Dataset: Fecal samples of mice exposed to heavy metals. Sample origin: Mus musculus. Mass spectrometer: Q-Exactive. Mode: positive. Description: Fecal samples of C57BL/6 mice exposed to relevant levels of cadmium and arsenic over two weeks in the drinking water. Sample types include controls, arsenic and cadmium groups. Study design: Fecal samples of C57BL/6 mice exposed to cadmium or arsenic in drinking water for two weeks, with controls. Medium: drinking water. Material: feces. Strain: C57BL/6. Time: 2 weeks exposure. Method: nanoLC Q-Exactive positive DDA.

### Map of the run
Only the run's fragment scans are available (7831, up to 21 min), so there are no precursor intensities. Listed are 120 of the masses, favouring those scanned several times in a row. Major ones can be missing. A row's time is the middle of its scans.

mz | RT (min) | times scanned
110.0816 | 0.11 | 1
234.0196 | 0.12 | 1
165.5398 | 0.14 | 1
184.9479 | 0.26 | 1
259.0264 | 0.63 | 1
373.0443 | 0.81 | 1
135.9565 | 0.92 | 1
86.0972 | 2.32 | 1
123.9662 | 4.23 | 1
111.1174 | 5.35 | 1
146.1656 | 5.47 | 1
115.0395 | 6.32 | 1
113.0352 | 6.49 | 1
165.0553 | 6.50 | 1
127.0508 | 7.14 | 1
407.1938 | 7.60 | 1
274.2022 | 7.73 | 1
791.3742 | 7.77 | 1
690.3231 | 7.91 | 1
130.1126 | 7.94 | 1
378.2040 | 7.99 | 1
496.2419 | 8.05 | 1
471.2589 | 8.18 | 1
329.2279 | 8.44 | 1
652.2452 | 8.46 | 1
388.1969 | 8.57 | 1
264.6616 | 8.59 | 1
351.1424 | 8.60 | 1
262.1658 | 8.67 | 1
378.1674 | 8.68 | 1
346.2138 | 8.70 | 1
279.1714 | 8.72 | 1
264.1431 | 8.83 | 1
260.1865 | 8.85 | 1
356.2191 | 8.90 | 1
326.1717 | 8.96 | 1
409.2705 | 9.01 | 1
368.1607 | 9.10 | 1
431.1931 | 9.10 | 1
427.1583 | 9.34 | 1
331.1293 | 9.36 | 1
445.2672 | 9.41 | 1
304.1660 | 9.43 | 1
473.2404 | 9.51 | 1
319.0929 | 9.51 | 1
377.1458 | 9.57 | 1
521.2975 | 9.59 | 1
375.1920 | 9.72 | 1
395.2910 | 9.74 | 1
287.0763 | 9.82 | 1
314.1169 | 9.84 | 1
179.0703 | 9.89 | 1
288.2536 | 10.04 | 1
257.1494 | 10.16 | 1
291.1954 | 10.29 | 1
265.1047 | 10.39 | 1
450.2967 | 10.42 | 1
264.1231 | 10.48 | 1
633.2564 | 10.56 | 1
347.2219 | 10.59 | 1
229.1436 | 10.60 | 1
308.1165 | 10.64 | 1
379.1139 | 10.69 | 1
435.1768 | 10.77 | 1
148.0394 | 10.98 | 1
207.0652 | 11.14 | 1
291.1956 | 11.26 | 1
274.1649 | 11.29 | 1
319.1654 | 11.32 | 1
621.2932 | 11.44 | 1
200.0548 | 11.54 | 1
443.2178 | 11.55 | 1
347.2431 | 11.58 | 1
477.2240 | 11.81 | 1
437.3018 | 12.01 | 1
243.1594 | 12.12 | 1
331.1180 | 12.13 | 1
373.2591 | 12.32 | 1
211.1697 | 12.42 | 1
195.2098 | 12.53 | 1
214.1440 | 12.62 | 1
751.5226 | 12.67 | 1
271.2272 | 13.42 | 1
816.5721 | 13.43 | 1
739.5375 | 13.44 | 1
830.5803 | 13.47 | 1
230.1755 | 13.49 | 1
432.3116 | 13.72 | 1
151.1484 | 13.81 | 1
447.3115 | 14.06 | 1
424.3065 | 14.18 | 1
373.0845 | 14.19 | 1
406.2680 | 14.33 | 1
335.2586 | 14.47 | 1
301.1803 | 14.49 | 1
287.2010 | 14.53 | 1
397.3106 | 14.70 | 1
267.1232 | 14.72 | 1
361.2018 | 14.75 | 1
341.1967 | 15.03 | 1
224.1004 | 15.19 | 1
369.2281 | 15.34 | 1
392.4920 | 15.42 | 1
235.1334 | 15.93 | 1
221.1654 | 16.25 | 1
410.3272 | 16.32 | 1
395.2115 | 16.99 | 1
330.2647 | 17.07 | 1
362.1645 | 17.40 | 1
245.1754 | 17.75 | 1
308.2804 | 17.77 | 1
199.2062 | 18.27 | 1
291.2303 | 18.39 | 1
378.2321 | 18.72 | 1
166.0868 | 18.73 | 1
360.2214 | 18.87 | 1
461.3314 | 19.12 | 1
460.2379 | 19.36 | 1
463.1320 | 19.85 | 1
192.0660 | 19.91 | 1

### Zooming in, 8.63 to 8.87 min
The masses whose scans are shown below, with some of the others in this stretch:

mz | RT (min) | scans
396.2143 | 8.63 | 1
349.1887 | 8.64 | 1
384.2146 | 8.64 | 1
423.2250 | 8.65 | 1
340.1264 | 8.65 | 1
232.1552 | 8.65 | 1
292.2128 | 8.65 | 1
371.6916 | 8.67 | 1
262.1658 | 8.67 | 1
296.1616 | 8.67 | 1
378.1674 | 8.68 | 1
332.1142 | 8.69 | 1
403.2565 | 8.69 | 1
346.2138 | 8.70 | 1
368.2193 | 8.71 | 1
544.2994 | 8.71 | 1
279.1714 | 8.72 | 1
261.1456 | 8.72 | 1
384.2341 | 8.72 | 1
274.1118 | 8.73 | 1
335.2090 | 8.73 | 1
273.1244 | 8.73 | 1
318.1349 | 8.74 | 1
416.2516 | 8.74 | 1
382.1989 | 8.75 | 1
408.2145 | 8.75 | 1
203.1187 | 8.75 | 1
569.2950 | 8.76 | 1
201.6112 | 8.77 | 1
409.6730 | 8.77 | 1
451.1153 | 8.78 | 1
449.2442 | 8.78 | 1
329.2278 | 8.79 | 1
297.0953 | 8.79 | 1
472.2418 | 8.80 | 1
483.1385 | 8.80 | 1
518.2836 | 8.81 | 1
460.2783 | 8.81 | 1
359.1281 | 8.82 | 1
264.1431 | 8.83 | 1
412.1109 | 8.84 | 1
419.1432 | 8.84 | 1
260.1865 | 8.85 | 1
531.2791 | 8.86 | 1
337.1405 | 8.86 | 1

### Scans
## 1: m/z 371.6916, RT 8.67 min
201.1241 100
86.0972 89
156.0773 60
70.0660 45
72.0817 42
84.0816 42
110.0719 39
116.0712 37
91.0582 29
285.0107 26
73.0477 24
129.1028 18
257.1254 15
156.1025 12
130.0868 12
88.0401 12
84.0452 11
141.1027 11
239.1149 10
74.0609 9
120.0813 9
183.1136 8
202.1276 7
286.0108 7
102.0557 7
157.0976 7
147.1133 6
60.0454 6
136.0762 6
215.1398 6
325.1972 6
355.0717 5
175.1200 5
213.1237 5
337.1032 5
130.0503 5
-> Likely siloxane background ion. A better scan would help confirm this. Confidence 0.86.

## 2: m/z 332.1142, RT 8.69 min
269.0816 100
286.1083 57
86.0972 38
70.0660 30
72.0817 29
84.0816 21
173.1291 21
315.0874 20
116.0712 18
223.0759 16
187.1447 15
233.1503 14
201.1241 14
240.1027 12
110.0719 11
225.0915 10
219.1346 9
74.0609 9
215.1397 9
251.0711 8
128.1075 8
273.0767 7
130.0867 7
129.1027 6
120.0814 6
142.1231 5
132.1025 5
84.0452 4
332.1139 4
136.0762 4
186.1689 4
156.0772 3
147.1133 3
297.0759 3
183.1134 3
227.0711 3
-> C17H18NO6+; most likely C17H17NO6 as [M+H]+. No structure assigned. Confidence 0.98. Likely class: Carboxylic acids and derivatives.
Candidates for C17H17NO6 [M+H]+, with the chance of each: NC(Cc1ccc(O)c(-c2cc(CC(=O)O)ccc2O)c1)C(=O)O (in silico) 15% | not listed 85%
Peak assignments: m/z 70.0660 C4H8N+ | m/z 72.0817 C4H10N+ | m/z 74.0609 C3H8NO+ | m/z 84.0452 C4H6NO+ | m/z 84.0816 C5H10N+ | m/z 86.0972 C5H12N+ | m/z 116.0712 C5H10NO2+ | m/z 120.0814 C8H10N+ | m/z 130.0867 C6H12NO2+ | m/z 223.0759 C15H11O2+ | m/z 225.0915 C15H13O2+ | m/z 240.1027 C15H14NO2+ | m/z 251.0711 C16H11O3+ | m/z 269.0816 C16H13O4+ | m/z 273.0767 C15H13O5+ | m/z 286.1083 C16H16NO4+ | m/z 315.0874 C17H15O6+ | m/z 332.1139 precursor

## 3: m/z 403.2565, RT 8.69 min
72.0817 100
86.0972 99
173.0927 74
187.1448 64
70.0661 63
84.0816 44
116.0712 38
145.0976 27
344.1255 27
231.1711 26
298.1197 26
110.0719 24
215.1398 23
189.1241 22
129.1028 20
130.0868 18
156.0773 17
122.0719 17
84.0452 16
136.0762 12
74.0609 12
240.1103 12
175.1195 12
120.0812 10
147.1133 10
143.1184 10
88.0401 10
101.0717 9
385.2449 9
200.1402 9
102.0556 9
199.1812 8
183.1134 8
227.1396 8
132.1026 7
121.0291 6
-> C18H35N4O6+; most likely C18H34N4O6 as [M+H]+. No structure assigned. Confidence 0.93.
Peak assignments: m/z 70.0661 C4H8N+ | m/z 72.0817 C4H10N+ | m/z 74.0609 C3H8NO+ | m/z 84.0452 C4H6NO+ | m/z 84.0816 C5H10N+ | m/z 86.0972 C5H12N+ | m/z 88.0401 C3H6NO2+ | m/z 101.0717 C4H9N2O+ | m/z 102.0556 C4H8NO2+ | m/z 110.0719 C5H8N3+ | m/z 116.0712 C5H10NO2+ | m/z 120.0812 C8H10N+ | m/z 121.0291 C7H5O2+ | m/z 122.0719 C6H8N3+ | m/z 129.1028 C6H13N2O+ | m/z 130.0868 C6H12NO2+ | m/z 132.1026 C6H14NO2+ | m/z 136.0762 C8H10NO+ | m/z 143.1184 C7H15N2O+ | m/z 145.0976 C6H13N2O2+ | m/z 147.1133 C6H15N2O2+ | m/z 156.0773 C6H10N3O2+ | m/z 173.0927 C7H13N2O3+ | m/z 175.1195 C6H15N4O2+ | m/z 183.1134 C9H15N2O2+ | m/z 187.1448 C9H19N2O2+ | m/z 189.1241 C8H17N2O3+ | m/z 199.1812 C11H23N2O+ | m/z 200.1402 C9H18N3O2+ | m/z 215.1398 C10H19N2O3+ | m/z 227.1396 C11H19N2O3+ | m/z 231.1711 C11H23N2O3+ | m/z 385.2449 C18H33N4O5+

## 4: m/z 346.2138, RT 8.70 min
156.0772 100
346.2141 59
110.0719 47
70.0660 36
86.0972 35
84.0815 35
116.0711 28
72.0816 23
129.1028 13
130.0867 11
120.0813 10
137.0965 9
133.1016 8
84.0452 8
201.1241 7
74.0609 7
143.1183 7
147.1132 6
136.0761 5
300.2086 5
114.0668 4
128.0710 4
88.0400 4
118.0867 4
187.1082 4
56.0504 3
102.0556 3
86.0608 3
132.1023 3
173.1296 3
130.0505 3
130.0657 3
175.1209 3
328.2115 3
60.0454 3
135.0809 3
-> C19H28N3O3+; most likely C19H27N3O3 as [M+H]+. No structure assigned. Confidence 0.76. Likely class: Carboxylic acids and derivatives.
Peak assignments: m/z 70.0660 C4H8N+ | m/z 72.0816 C4H10N+ | m/z 74.0609 C3H8NO+ | m/z 84.0452 C4H6NO+ | m/z 84.0815 C5H10N+ | m/z 86.0972 C5H12N+ | m/z 110.0719 C5H8N3+ | m/z 114.0668 C4H8N3O+ | m/z 116.0711 C5H10NO2+ | m/z 120.0813 C8H10N+ | m/z 129.1028 C6H13N2O+ | m/z 130.0867 C6H12NO2+ | m/z 133.1016 C10H13+ | m/z 136.0761 C8H10NO+ | m/z 137.0965 C9H13O+ | m/z 143.1183 C7H15N2O+ | m/z 147.1132 C6H15N2O2+ | m/z 156.0772 C6H10N3O2+ | m/z 201.1241 C9H17N2O3+ | m/z 300.2086 C18H26N3O+ | m/z 346.2141 precursor

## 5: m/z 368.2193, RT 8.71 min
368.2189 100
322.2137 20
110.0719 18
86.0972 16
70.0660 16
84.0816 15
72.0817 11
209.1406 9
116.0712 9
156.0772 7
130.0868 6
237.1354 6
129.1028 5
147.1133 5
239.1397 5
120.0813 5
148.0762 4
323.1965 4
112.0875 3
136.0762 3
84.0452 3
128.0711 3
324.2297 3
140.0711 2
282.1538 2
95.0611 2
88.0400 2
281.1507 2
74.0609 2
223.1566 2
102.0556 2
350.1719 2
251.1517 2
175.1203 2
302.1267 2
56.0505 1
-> Ion formula probably C18H30N3O5+. Confidence 0.51.
Peak assignments: m/z 56.0505 C3H6N+ | m/z 70.0660 C4H8N+ | m/z 72.0817 C4H10N+ | m/z 74.0609 C3H8NO+ | m/z 84.0452 C4H6NO+ | m/z 84.0816 C5H10N+ | m/z 86.0972 C5H12N+ | m/z 88.0400 C3H6NO2+ | m/z 95.0611 C5H7N2+ | m/z 102.0556 C4H8NO2+ | m/z 110.0719 C5H8N3+ | m/z 112.0875 C5H10N3+ | m/z 116.0712 C5H10NO2+ | m/z 120.0813 C8H10N+ | m/z 128.0711 C6H10NO2+ | m/z 129.1028 C6H13N2O+ | m/z 130.0868 C6H12NO2+ | m/z 136.0762 C8H10NO+ | m/z 140.0711 C7H10NO2+ | m/z 147.1133 C6H15N2O2+ | m/z 148.0762 C9H10NO+ | m/z 156.0772 C6H10N3O2+ | m/z 209.1406 C9H21O5+ | m/z 239.1397 C12H19N2O3+ | m/z 281.1507 C14H21N2O4+ | m/z 322.2137 C17H28N3O3+ | m/z 323.1965 C17H27N2O4+ | m/z 324.2297 C17H30N3O3+ | m/z 368.2189 precursor

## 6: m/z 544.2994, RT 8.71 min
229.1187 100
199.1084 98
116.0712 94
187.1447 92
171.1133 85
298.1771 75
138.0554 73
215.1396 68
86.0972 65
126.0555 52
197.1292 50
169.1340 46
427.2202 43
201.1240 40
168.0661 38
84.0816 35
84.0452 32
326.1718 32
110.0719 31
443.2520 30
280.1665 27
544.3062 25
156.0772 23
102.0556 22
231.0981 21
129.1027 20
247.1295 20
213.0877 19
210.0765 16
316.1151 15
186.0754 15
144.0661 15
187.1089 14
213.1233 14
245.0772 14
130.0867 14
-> C24H42N5O9+; most likely C24H41N5O9 as [M+H]+. No structure assigned. Confidence 0.98. Likely class: Polypeptides.
Peak assignments: m/z 84.0452 C4H6NO+ | m/z 84.0816 C5H10N+ | m/z 86.0972 C5H12N+ | m/z 102.0556 C4H8NO2+ | m/z 110.0719 C5H8N3+ | m/z 116.0712 C5H10NO2+ | m/z 126.0555 C6H8NO2+ | m/z 129.1027 C6H13N2O+ | m/z 130.0867 C6H12NO2+ | m/z 138.0554 C7H8NO2+ | m/z 144.0661 C6H10NO3+ | m/z 156.0772 C6H10N3O2+ | m/z 168.0661 C8H10NO3+ | m/z 169.1340 C9H17N2O+ | m/z 171.1133 C8H15N2O2+ | m/z 186.0754 C6H10N4O3+• | m/z 187.1089 C8H15N2O3+ | m/z 187.1447 C9H19N2O2+ | m/z 197.1292 C10H17N2O2+ | m/z 199.1084 C9H15N2O3+ | m/z 201.1240 C9H17N2O3+ | m/z 210.0765 C10H12NO4+ | m/z 213.0877 C9H13N2O4+ | m/z 215.1396 C10H19N2O3+ | m/z 229.1187 C10H17N2O4+ | m/z 231.0981 C9H15N2O5+ | m/z 245.0772 C9H13N2O6+ | m/z 247.1295 C10H19N2O5+ | m/z 280.1665 C14H22N3O3+ | m/z 298.1771 C14H24N3O4+ | m/z 316.1151 C12H18N3O7+ | m/z 326.1718 C15H24N3O5+ | m/z 427.2202 C19H31N4O7+ | m/z 443.2520 C20H35N4O7+ | m/z 544.3062 precursor

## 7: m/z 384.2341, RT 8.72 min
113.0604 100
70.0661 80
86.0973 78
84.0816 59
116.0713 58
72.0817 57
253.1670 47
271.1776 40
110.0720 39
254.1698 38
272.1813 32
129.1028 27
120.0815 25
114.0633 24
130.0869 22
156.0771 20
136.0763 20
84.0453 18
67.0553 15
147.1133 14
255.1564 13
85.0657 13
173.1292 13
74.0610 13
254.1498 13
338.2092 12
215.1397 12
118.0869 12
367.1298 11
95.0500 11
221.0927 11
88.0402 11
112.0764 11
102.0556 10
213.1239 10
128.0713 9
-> Ion formula probably C18H31N4O5+. What was isolated is the M+1 isotope of that ion. Confidence 0.60.

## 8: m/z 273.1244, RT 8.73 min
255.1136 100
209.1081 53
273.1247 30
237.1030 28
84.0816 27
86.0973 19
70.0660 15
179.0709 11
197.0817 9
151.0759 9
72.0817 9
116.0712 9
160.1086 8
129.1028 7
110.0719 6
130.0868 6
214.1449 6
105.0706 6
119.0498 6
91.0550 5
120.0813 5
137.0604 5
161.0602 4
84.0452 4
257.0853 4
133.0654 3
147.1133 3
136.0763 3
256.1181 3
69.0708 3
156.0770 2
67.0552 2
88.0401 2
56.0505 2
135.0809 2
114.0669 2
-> C15H17N2O3+; most likely C15H16N2O3 as [M+H]+. No structure assigned. Confidence 0.72.
Peak assignments: m/z 70.0660 C4H8N+ | m/z 72.0817 C4H10N+ | m/z 84.0816 C5H10N+ | m/z 86.0973 C5H12N+ | m/z 91.0550 C7H7+ | m/z 105.0706 C8H9+ | m/z 116.0712 C5H10NO2+ | m/z 119.0498 C8H7O+ | m/z 120.0813 C8H10N+ | m/z 130.0868 C6H12NO2+ | m/z 137.0604 C8H9O2+ | m/z 151.0759 C9H11O2+ | m/z 179.0709 C10H11O3+ | m/z 209.1081 C14H13N2+ | m/z 237.1030 C15H13N2O+ | m/z 255.1136 C15H15N2O2+ | m/z 273.1247 precursor

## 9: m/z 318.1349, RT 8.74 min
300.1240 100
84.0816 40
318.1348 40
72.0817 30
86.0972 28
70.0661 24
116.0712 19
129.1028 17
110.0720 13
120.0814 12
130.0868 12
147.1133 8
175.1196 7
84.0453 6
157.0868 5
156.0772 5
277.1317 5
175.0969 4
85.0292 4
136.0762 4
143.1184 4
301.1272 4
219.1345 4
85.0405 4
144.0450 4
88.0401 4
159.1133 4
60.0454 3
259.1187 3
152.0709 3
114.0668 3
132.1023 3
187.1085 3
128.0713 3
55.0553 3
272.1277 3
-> Ion formula probably C17H20NO5+. The call may need more than this one scan. Confidence 0.55.
Candidates for C17H19NO5 [M+H]+, with the chance of each: CC(C)C(NC(=O)C=CC=Cc1ccc2c(c1)OCO2)C(=O)O 10% | CC(CCNC(=O)C=CC=Cc1ccc2c(c1)OCO2)C(=O)O (in silico) 3% | not listed 87%
Peak assignments: m/z 70.0661 C4H8N+ | m/z 72.0817 C4H10N+ | m/z 84.0453 C4H6NO+ | m/z 84.0816 C5H10N+ | m/z 85.0292 C4H5O2+ | m/z 86.0972 C5H12N+ | m/z 116.0712 C5H10NO2+ | m/z 120.0814 C8H10N+ | m/z 130.0868 C6H12NO2+ | m/z 136.0762 C8H10NO+ | m/z 157.0868 C8H13O3+ | m/z 175.0969 C8H15O4+ | m/z 300.1240 C17H18NO4+ | m/z 318.1348 precursor

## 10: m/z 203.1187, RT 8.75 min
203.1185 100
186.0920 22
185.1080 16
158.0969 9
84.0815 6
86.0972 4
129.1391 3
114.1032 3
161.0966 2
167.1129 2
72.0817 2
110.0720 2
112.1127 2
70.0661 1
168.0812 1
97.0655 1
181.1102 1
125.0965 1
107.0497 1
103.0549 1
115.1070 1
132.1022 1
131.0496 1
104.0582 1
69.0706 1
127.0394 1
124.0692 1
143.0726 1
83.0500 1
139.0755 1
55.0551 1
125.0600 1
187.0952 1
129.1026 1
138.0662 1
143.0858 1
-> Ion C12H15N2O+; neutral C12H14N2O, RDBE 7; structure open.
Peak assignments: m/z 70.0661 C4H8N+ | m/z 72.0817 C4H10N+ | m/z 84.0815 C5H10N+ | m/z 97.0655 C6H9O+ | m/z 103.0549 C8H7+ | m/z 107.0497 C7H7O+ | m/z 125.0965 C8H13O+ | m/z 158.0969 C11H12N+ | m/z 161.0966 C11H13O+ | m/z 168.0812 C12H10N+ | m/z 185.1080 C12H13N2+ | m/z 186.0920 C12H12NO+ | m/z 203.1185 precursor

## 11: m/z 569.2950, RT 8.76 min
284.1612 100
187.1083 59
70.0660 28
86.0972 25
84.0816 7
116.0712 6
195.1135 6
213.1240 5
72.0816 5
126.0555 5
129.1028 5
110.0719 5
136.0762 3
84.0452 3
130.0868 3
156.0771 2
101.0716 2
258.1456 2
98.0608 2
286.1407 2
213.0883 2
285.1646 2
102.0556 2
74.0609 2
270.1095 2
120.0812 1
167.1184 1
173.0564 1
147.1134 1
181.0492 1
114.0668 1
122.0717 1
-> Ion formula C25H41N6O9+; adduct and structure open. Confidence 0.97. Likely class: Polypeptides.
Peak assignments: m/z 70.0660 C4H8N+ | m/z 72.0816 C4H10N+ | m/z 84.0816 C5H10N+ | m/z 86.0972 C5H12N+ | m/z 110.0719 C5H8N3+ | m/z 116.0712 C5H10NO2+ | m/z 126.0555 C6H8NO2+ | m/z 129.1028 C6H13N2O+ | m/z 187.1083 C8H15N2O3+ | m/z 195.1135 C10H15N2O2+ | m/z 213.1240 C10H17N2O3+ | m/z 284.1612 C13H22N3O4+

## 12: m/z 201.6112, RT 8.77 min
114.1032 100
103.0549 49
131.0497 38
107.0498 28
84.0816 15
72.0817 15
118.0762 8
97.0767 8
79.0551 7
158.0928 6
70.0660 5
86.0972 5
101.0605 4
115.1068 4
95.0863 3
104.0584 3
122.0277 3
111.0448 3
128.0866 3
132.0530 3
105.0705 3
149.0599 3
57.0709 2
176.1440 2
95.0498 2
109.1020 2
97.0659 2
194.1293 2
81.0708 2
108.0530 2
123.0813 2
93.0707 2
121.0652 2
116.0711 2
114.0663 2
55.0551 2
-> No annotation.

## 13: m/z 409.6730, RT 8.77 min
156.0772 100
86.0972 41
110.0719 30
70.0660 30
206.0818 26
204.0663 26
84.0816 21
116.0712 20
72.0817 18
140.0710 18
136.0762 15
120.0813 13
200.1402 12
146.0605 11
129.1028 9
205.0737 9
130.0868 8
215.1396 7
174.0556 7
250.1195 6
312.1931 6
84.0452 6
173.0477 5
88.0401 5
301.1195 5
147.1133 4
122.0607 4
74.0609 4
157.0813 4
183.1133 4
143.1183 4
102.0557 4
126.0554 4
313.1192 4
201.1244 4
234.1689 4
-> Small ions: 156.0772 C6H10N3O2+, 120.0813 C8H10N+, 116.0712 C5H10NO2+, 86.0972 C5H12N+, 84.0816 C5H10N+, 84.0452 C4H6NO+, 72.0817 C4H10N+, 70.0660 C4H8N+.

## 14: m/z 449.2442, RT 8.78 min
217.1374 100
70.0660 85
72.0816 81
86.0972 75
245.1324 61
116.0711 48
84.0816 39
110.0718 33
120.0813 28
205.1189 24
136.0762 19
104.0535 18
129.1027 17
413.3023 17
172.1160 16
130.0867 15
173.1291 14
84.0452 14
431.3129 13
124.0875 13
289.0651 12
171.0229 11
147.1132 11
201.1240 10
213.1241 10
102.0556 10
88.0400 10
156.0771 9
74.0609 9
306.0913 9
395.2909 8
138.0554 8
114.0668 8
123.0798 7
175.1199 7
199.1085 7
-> Candidate ion formulas, none certain: C19H37N4O6S+ 0.10. Small ions: 156.0771 C6H10N3O2+, 147.1132 C6H15N2O2+, 124.0875 C6H10N3+, 120.0813 C8H10N+, 116.0711 C5H10NO2+, 114.0668 C4H8N3O+, 110.0718 C5H8N3+, 102.0556 C4H8NO2+, 88.0400 C3H6NO2+, 86.0972 C5H12N+, 84.0816 C5H10N+, 84.0452 C4H6NO+, 74.0609 C3H8NO+, 72.0816 C4H10N+, 70.0660 C4H8N+.

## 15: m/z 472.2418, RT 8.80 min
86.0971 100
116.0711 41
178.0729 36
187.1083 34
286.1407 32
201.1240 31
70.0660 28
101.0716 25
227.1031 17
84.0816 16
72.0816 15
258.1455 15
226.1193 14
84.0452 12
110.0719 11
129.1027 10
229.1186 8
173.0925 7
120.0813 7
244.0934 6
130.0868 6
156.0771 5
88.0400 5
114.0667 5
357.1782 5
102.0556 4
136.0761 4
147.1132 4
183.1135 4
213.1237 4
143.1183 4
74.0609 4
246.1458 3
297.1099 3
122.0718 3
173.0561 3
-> C20H34N5O8+; most likely C20H33N5O8 as [M+H]+. No structure assigned. Confidence 0.93.
Peak assignments: m/z 70.0660 C4H8N+ | m/z 72.0816 C4H10N+ | m/z 84.0452 C4H6NO+ | m/z 84.0816 C5H10N+ | m/z 86.0971 C5H12N+ | m/z 88.0400 C3H6NO2+ | m/z 101.0716 C4H9N2O+ | m/z 102.0556 C4H8NO2+ | m/z 110.0719 C5H8N3+ | m/z 114.0667 C4H8N3O+ | m/z 116.0711 C5H10NO2+ | m/z 120.0813 C8H10N+ | m/z 129.1027 C6H13N2O+ | m/z 130.0868 C6H12NO2+ | m/z 136.0761 C8H10NO+ | m/z 147.1132 C6H15N2O2+ | m/z 156.0771 C6H10N3O2+ | m/z 173.0925 C7H13N2O3+ | m/z 183.1135 C9H15N2O2+ | m/z 187.1083 C8H15N2O3+ | m/z 201.1240 C9H17N2O3+ | m/z 226.1193 C10H16N3O3+ | m/z 227.1031 C10H15N2O4+ | m/z 229.1186 C10H17N2O4+ | m/z 244.0934 C9H14N3O5+ | m/z 258.1455 C11H20N3O4+ | m/z 286.1407 C12H20N3O5+ | m/z 357.1782 C15H25N4O6+

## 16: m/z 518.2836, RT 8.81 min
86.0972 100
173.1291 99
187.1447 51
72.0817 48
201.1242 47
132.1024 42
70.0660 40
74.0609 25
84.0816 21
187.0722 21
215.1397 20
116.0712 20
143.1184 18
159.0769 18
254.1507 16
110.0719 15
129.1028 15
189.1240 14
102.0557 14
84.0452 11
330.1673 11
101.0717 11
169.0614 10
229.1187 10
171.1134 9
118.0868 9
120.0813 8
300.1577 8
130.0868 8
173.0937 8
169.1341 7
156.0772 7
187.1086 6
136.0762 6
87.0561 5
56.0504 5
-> C22H40N5O9+; most likely C22H39N5O9 as [M+H]+. No structure assigned. Confidence 0.91.
Peak assignments: m/z 56.0504 C3H6N+ | m/z 70.0660 C4H8N+ | m/z 72.0817 C4H10N+ | m/z 74.0609 C3H8NO+ | m/z 84.0452 C4H6NO+ | m/z 84.0816 C5H10N+ | m/z 86.0972 C5H12N+ | m/z 87.0561 C3H7N2O+ | m/z 101.0717 C4H9N2O+ | m/z 102.0557 C4H8NO2+ | m/z 110.0719 C5H8N3+ | m/z 116.0712 C5H10NO2+ | m/z 118.0868 C5H12NO2+ | m/z 120.0813 C8H10N+ | m/z 129.1028 C6H13N2O+ | m/z 130.0868 C6H12NO2+ | m/z 132.1024 C6H14NO2+ | m/z 136.0762 C8H10NO+ | m/z 143.1184 C7H15N2O+ | m/z 156.0772 C6H10N3O2+ | m/z 159.0769 C6H11N2O3+ | m/z 169.0614 C7H9N2O3+ | m/z 169.1341 C9H17N2O+ | m/z 171.1134 C8H15N2O2+ | m/z 173.0937 C7H13N2O3+ | m/z 173.1291 C8H17N2O2+ | m/z 187.0722 C7H11N2O4+ | m/z 187.1086 C8H15N2O3+ | m/z 187.1447 C9H19N2O2+ | m/z 189.1240 C8H17N2O3+ | m/z 201.1242 C9H17N2O3+ | m/z 215.1397 C10H19N2O3+ | m/z 229.1187 C10H17N2O4+ | m/z 254.1507 C12H20N3O3+ | m/z 300.1577 C13H22N3O5+ | m/z 330.1673 C14H24N3O6+

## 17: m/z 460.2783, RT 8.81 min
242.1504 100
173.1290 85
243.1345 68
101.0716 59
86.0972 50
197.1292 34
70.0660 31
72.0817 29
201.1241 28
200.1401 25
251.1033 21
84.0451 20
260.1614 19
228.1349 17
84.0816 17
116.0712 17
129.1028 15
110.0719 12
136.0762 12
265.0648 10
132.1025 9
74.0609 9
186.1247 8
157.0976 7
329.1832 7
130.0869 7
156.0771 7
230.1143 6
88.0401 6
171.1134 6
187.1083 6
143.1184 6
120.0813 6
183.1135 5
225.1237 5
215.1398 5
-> C20H38N5O7+; most likely C20H37N5O7 as [M+H]+. No structure assigned. Confidence 0.96.
Peak assignments: m/z 70.0660 C4H8N+ | m/z 72.0817 C4H10N+ | m/z 74.0609 C3H8NO+ | m/z 84.0451 C4H6NO+ | m/z 84.0816 C5H10N+ | m/z 86.0972 C5H12N+ | m/z 88.0401 C3H6NO2+ | m/z 101.0716 C4H9N2O+ | m/z 110.0719 C5H8N3+ | m/z 116.0712 C5H10NO2+ | m/z 120.0813 C8H10N+ | m/z 129.1028 C6H13N2O+ | m/z 130.0869 C6H12NO2+ | m/z 132.1025 C6H14NO2+ | m/z 136.0762 C8H10NO+ | m/z 143.1184 C7H15N2O+ | m/z 156.0771 C6H10N3O2+ | m/z 157.0976 C7H13N2O2+ | m/z 171.1134 C8H15N2O2+ | m/z 173.1290 C8H17N2O2+ | m/z 183.1135 C9H15N2O2+ | m/z 186.1247 C8H16N3O2+ | m/z 187.1083 C8H15N2O3+ | m/z 197.1292 C10H17N2O2+ | m/z 200.1401 C9H18N3O2+ | m/z 201.1241 C9H17N2O3+ | m/z 215.1398 C10H19N2O3+ | m/z 225.1237 C11H17N2O3+ | m/z 228.1349 C10H18N3O3+ | m/z 230.1143 C9H16N3O4+ | m/z 242.1504 C11H20N3O3+ | m/z 243.1345 C11H19N2O4+ | m/z 251.1033 C12H15N2O4+ | m/z 260.1614 C11H22N3O4+ | m/z 329.1832 C14H25N4O5+

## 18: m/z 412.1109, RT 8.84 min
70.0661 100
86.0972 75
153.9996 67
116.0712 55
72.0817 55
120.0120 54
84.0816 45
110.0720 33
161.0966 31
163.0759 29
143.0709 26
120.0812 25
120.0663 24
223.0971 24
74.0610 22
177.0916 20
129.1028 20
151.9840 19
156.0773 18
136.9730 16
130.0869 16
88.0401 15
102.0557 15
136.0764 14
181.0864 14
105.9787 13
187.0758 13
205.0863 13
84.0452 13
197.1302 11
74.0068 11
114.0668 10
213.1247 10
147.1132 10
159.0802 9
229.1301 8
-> Candidate ion formulas, none certain: C15H18N5O9+ 0.60. Top candidate: [M+H]+ of C15H17N5O9. If C15H18N5O9+: peaks explained: 223.0971 C12H15O4+, 205.0863 C12H13O3+, 187.0758 C12H11O2+, 181.0864 C10H13O3+, 177.0916 C11H13O2+, 163.0759 C10H11O2+, 161.0966 C11H13O+, 156.0773 C6H10N3O2+, 151.9840 C2H2NO7+, 143.0709 C7H11O3+, 136.0764 C8H10NO+, 130.0869 C6H12NO2+, 129.1028 C6H13N2O+, 120.0812 C8H10N+, 120.0663 C4H10NO3+, 116.0712 C5H10NO2+, 114.0668 C4H8N3O+, 110.0720 C5H8N3+, 102.0557 C4H8NO2+, 88.0401 C3H6NO2+, 86.0972 C5H12N+, 84.0816 C5H10N+, 84.0452 C4H6NO+, 74.0610 C3H8NO+, 72.0817 C4H10N+, 70.0661 C4H8N+.

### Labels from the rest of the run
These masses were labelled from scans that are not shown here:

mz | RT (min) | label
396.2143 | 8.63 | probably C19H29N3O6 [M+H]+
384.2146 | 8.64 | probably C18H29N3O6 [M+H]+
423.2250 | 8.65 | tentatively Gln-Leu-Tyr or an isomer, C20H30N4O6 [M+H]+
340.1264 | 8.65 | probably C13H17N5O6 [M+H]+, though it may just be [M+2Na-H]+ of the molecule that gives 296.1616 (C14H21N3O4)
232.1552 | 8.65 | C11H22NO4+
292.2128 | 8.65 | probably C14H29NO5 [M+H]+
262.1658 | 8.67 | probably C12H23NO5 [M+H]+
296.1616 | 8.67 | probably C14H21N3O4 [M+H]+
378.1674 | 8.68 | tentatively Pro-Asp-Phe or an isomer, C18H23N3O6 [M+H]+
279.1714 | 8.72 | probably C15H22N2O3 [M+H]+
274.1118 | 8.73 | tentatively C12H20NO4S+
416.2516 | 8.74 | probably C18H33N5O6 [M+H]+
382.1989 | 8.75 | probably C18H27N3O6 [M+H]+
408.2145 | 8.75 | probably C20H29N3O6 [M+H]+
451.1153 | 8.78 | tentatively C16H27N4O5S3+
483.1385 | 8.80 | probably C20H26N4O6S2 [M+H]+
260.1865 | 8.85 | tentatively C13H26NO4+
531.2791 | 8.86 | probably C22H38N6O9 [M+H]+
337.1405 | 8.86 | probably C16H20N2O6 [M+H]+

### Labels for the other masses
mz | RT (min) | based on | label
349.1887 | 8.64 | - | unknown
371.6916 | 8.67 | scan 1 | probably a siloxane background ion
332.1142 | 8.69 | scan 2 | probably C17H17NO6 [M+H]+
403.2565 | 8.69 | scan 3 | probably C18H34N4O6 [M+H]+
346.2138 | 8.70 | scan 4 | probably C19H27N3O3 [M+H]+
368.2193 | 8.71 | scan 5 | tentatively C18H30N3O5+
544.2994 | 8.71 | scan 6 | probably C24H41N5O9 [M+H]+
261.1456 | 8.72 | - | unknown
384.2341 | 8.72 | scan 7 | perhaps an isotope peak of C18H31N4O5+
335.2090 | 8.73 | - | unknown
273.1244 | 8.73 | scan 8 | probably C15H16N2O3 [M+H]+
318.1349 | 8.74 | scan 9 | tentatively C17H20NO5+
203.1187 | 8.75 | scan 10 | C12H15N2O+
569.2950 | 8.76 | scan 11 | C25H41N6O9+
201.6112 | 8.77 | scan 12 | unknown
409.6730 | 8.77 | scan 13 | unknown
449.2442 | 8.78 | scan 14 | unknown
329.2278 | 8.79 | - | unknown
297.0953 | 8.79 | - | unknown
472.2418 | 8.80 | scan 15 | probably C20H33N5O8 [M+H]+
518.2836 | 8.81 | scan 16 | probably C22H39N5O9 [M+H]+
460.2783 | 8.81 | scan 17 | probably C20H37N5O7 [M+H]+
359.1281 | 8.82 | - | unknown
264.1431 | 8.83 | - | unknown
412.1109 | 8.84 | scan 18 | unknown
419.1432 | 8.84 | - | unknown